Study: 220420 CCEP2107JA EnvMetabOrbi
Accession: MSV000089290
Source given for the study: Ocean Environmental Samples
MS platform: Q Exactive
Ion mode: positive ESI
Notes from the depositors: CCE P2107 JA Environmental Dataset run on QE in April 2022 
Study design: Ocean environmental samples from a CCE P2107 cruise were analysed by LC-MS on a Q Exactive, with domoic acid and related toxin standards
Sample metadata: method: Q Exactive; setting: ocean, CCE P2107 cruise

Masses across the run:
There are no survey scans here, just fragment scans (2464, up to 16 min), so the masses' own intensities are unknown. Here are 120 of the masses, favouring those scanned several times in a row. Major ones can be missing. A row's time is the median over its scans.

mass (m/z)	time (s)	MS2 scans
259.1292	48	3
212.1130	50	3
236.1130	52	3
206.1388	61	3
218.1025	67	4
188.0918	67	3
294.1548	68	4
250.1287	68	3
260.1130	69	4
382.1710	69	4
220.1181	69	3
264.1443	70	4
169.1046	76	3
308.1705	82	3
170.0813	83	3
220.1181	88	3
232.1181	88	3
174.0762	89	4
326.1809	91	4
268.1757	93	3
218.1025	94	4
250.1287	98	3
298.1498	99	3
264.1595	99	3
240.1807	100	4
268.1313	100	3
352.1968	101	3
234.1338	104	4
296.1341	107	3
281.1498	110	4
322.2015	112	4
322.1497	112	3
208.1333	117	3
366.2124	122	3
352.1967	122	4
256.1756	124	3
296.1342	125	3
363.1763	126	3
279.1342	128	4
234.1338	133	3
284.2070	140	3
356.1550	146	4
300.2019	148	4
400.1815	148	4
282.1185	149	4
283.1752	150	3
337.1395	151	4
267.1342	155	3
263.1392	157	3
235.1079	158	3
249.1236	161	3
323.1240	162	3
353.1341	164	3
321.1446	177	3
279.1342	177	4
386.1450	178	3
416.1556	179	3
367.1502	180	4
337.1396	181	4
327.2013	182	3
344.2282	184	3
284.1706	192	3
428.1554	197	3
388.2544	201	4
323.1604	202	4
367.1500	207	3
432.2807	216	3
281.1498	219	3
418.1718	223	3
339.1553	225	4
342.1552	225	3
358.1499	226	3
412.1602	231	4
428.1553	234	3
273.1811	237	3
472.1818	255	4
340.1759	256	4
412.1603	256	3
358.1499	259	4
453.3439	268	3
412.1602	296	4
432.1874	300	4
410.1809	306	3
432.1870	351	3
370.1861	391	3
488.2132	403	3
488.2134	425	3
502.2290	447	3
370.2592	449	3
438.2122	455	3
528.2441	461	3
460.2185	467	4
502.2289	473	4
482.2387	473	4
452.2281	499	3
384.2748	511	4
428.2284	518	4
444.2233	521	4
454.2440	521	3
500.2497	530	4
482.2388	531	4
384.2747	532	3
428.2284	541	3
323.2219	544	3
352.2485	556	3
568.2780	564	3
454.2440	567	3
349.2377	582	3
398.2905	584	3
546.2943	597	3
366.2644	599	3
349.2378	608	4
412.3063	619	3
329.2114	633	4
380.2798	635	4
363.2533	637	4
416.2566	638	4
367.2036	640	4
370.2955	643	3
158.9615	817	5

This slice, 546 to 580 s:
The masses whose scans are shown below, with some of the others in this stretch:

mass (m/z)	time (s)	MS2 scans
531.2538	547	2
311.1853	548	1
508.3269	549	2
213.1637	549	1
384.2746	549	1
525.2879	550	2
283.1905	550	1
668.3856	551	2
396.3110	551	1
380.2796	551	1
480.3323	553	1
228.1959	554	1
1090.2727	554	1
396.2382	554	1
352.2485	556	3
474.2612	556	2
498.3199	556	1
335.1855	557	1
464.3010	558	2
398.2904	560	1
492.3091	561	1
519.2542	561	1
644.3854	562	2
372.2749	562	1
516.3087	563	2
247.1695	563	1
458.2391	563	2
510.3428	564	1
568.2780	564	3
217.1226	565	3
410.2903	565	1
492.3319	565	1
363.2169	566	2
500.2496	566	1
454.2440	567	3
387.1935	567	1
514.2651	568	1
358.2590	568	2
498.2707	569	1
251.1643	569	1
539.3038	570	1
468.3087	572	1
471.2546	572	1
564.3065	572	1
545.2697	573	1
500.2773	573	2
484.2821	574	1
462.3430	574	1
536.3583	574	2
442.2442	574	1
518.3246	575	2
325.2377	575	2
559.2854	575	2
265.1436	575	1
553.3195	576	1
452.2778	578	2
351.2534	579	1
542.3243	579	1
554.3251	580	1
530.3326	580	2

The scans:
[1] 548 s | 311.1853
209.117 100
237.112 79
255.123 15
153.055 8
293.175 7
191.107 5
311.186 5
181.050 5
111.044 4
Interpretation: Mass differences fit C4H8 to 255.123. Ion C17H27O5+, likely [M+H]+ of C17H26O5; structure open.

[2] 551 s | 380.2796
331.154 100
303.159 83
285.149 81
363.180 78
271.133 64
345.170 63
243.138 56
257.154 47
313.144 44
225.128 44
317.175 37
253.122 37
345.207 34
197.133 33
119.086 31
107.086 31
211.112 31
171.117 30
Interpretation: By mass alone: 171.117 C13H15+, 119.086 C9H11+, 107.086 C8H11+. No confident formula. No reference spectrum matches.

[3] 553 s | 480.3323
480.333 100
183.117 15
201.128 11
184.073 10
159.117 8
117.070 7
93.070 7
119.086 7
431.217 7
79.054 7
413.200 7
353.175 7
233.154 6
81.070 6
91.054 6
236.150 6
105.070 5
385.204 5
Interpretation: By mass alone: 159.117 C12H15+, 119.086 C9H11+, 117.070 C9H9+, 93.070 C7H9+, 79.054 C6H7+. No confident formula. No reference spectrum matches.

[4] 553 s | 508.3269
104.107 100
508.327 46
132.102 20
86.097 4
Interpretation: Likely CCC=CCC=CCC=CCC=CCC=CCC(=O)OCC(O)COC(OCC[N+](C)(C)C)C(=O)[O-] or a close isomer (C28H45NO7, [M+H]+).

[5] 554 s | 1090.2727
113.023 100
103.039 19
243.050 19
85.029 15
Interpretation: By mass alone: 113.023 C5H5O3+, 103.039 C4H7O3+, 85.029 C4H5O2+. No confident formula. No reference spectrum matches.

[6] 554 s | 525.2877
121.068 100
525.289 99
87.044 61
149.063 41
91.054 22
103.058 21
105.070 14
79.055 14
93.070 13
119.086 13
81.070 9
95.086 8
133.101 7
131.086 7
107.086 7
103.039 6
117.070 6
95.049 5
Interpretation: By mass alone: 105.070 C8H9+, 93.070 C7H9+, 91.054 C7H7+, 87.044 C4H7O2+, 79.055 C6H7+. Possible markers: 91.054 (benzyl or tropylium). Candidate ion formulas, none certain: C28H45O7S+ 0.68. If right, neutral C28H44O7S, [M+H]+. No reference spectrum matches.

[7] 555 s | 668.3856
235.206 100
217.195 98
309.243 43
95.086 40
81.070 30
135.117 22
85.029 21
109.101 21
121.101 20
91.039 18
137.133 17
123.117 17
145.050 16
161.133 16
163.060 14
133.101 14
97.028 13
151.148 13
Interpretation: Tentative composition C31H58NO14+.

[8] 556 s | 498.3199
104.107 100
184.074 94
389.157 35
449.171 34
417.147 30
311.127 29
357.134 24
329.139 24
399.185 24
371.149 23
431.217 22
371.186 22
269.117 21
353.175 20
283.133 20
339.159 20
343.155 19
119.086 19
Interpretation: Ion formula C23H49NO8P+; adduct and structure open. This scan alone may not settle the call.

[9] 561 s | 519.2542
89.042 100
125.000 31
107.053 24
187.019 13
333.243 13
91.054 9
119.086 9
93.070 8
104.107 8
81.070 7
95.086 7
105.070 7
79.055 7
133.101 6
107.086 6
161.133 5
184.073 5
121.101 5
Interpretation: Tentative composition C25H44O7PS+.

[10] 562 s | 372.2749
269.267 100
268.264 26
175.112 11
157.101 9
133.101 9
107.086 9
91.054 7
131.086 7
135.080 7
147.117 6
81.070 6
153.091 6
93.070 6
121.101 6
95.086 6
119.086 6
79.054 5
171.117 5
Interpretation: Ion formula C20H38NO5+; adduct and structure open. This scan alone may not settle the call.

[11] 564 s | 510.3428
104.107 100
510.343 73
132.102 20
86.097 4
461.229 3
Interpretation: Likely LDGCC 18:4, CCC=CCC=CCC=CCC=CCCCCC(=O)OCC(O)COC(OCC[N+](C)(C)C)C(=O)[O-] or a close isomer (C28H47NO7, [M+H]+).

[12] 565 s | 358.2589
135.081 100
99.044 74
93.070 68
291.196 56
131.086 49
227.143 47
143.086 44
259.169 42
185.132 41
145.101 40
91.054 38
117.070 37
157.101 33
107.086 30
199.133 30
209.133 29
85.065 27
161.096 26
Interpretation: Ion C19H36NO5+, likely [M+NH4]+ of C19H32O5; structure open.

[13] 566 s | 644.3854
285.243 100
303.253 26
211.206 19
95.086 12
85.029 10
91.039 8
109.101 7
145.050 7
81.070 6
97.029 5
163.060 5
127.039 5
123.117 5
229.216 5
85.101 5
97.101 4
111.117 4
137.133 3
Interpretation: Tentative composition C29H58NO14+.

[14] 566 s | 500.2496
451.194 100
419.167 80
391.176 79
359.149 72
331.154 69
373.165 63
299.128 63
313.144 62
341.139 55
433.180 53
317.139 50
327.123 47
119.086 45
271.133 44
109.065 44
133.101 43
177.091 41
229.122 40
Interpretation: Ion C24H38NO10+, likely [M+NH4]+ of C24H34O10; structure open.

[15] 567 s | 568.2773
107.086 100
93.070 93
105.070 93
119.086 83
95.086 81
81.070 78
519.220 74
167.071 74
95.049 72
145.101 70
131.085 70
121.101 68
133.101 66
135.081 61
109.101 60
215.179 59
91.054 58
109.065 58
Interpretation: A weak lead: SQMG 16:3, C25H42O11S, [M+NH4]+. This scan alone may not settle the call.

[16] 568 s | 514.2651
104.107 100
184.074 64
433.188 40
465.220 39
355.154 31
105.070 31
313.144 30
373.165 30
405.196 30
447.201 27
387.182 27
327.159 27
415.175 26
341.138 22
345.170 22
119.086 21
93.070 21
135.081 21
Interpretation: By mass alone: 135.081 C9H11O+, 119.086 C9H11+, 105.070 C8H9+, 104.107 C5H14NO+, 93.070 C7H9+. Possible markers: 104.107 (choline). No confident formula. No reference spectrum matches.

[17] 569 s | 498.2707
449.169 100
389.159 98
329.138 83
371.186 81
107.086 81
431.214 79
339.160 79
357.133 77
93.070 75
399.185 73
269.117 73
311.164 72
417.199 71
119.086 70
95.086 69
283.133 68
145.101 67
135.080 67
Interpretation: Tentative composition C25H40NO9+. This scan alone may not settle the call.

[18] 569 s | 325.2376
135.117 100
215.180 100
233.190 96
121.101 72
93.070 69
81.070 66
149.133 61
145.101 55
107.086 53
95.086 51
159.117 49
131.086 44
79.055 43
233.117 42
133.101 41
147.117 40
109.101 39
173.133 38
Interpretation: Probably MG 16:3, C19H32O4, as [M+H]+.

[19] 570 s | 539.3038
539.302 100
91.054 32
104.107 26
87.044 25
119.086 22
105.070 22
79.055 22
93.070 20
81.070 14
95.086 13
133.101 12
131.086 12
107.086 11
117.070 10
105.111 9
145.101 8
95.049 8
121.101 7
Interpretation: By mass alone: 119.086 C9H11+, 105.070 C8H9+, 104.107 C5H14NO+, 91.054 C7H7+, 87.044 C4H7O2+. Possible markers: 104.107 (choline), 91.054 (benzyl or tropylium). No confident formula. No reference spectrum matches.

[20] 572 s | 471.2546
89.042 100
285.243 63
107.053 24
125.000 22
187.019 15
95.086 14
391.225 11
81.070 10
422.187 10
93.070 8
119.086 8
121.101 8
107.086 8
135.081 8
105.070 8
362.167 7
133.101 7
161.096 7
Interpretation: By mass alone: 121.101 C9H13+, 119.086 C9H11+, 95.086 C7H11+, 93.070 C7H9+, 81.070 C6H9+. No confident formula. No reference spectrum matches.

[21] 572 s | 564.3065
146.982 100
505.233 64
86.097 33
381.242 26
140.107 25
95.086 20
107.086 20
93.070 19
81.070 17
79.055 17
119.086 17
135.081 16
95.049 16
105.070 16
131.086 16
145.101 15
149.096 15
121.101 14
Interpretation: Mass differences fit C3H9N to 505.233. A weak lead: LPC 20:5, C28H48NO7P, [M+Na]+. This scan alone may not settle the call.

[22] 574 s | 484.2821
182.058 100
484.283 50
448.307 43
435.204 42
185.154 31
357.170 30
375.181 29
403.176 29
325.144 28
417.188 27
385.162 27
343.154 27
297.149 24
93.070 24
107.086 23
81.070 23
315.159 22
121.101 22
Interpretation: Mass differences fit HCl to 448.307. By mass alone: 121.101 C9H13+, 107.086 C8H11+, 93.070 C7H9+, 81.070 C6H9+. No confident formula. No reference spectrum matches.

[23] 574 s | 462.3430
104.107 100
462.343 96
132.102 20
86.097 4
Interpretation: [M+H]+ of C24H47NO7; a weak lead is LDGCC 14:0, CCCCCCCCCCCCCC(=O)OCC(O)COC(OCC[N+](C)(C)C)C(=O)[O-] or something close to it.
Ranked candidates for C24H47NO7 [M+H]+: LDGCC 14:0, CCCCCCCCCCCCCC(=O)OCC(O)COC(OCC[N+](C)(C)C)C(=O)[O-]: 0.44 | other: 0.56

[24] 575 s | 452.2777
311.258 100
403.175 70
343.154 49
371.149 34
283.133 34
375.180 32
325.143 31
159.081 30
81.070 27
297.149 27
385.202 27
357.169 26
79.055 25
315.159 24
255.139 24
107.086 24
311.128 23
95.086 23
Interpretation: Level 3: LPE 16:1 | C21H42NO7P | [M+H]+. The chain is known only by its carbons and double bonds.

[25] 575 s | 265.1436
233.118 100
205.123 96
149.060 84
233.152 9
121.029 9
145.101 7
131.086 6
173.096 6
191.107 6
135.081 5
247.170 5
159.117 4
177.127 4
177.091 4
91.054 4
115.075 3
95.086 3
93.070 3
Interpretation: Ion C15H21O4+, likely [M+H]+ of C15H20O4; structure open. Likely class: Organooxygen compounds.
Ranked candidates for C15H20O4 [M+H]+: methyl 6-(4-ethoxyphenyl)-6-oxohexanoate, CCOc1ccc(C(=O)CCCCC(=O)OC)cc1: 0.44 | other: 0.56

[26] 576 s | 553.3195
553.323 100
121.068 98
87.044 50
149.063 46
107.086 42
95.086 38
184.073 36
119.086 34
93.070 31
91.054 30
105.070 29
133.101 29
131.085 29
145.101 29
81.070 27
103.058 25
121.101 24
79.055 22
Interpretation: By mass alone: 119.086 C9H11+, 107.086 C8H11+, 95.086 C7H11+, 93.070 C7H9+, 87.044 C4H7O2+. No confident formula. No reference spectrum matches.

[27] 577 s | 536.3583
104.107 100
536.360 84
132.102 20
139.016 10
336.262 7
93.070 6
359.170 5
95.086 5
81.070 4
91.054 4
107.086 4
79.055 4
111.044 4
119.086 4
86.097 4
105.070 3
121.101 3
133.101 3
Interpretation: Likely LDGCC 20:5, CCC=CCC=CCC=CCC=CCC=CCCCC(=O)OCC(O)COC(OCC[N+](C)(C)C)C(=O)[O-] or a close isomer (C30H49NO7, [M+H]+).

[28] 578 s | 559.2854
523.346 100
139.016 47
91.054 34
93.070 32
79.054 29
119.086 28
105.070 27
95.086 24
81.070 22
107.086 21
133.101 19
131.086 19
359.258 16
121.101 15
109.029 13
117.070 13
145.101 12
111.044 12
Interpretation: Tentative composition C28H48O7PS+.

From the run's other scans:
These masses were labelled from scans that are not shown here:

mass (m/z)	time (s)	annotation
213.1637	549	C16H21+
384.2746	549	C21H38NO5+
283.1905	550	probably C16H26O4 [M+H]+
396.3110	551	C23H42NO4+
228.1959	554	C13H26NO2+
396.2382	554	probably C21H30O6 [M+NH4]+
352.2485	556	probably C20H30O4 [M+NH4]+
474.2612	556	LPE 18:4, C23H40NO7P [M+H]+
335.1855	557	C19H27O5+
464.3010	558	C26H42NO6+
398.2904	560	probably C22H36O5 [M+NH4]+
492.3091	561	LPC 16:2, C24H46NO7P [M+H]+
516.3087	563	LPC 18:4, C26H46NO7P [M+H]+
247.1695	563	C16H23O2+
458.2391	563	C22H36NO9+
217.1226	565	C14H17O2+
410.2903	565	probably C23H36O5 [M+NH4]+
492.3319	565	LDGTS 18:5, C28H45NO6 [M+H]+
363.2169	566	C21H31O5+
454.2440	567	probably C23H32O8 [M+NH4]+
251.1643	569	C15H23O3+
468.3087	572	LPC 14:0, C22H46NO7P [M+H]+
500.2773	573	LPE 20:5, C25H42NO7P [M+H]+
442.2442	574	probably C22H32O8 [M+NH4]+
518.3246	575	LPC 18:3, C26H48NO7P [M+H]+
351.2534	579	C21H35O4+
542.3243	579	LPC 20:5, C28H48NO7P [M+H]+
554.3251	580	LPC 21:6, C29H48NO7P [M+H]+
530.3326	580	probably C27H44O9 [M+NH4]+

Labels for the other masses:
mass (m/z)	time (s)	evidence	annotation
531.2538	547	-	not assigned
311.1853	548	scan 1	probably C17H26O5 [M+H]+
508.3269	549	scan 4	likely CCC=CCC=CCC=CCC=CCC=CCC(=O)OCC(O)COC(OCC[N+](C)(C)C)C(=O)[O-] or an isomer, C28H45NO7 [M+H]+
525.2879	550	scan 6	not assigned
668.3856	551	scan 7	tentatively C31H58NO14+
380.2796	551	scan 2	not assigned
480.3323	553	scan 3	not assigned
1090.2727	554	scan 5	not assigned
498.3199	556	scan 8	probably C23H49NO8P+
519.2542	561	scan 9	tentatively C25H44O7PS+
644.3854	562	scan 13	tentatively C29H58NO14+
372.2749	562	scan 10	probably C20H38NO5+
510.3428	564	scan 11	likely LDGCC 18:4 or an isomer, C28H47NO7 [M+H]+
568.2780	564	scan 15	tentatively SQMG 16:3, C25H42O11S [M+NH4]+
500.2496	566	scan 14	probably C24H34O10 [M+NH4]+
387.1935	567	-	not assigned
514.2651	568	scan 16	not assigned
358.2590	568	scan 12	probably C19H32O5 [M+NH4]+
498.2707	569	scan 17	tentatively C25H40NO9+
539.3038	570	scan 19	not assigned
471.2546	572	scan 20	not assigned
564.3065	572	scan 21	tentatively LPC 20:5, C28H48NO7P [M+Na]+
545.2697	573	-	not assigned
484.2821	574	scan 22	not assigned
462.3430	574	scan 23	tentatively LDGCC 14:0 or an isomer, C24H47NO7 [M+H]+
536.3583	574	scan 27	likely LDGCC 20:5 or an isomer, C30H49NO7 [M+H]+
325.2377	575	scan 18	likely MG 16:3, C19H32O4 [M+H]+
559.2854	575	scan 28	tentatively C28H48O7PS+
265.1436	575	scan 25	probably C15H20O4 [M+H]+
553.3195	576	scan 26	not assigned
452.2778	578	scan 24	LPE 16:1, C21H42NO7P [M+H]+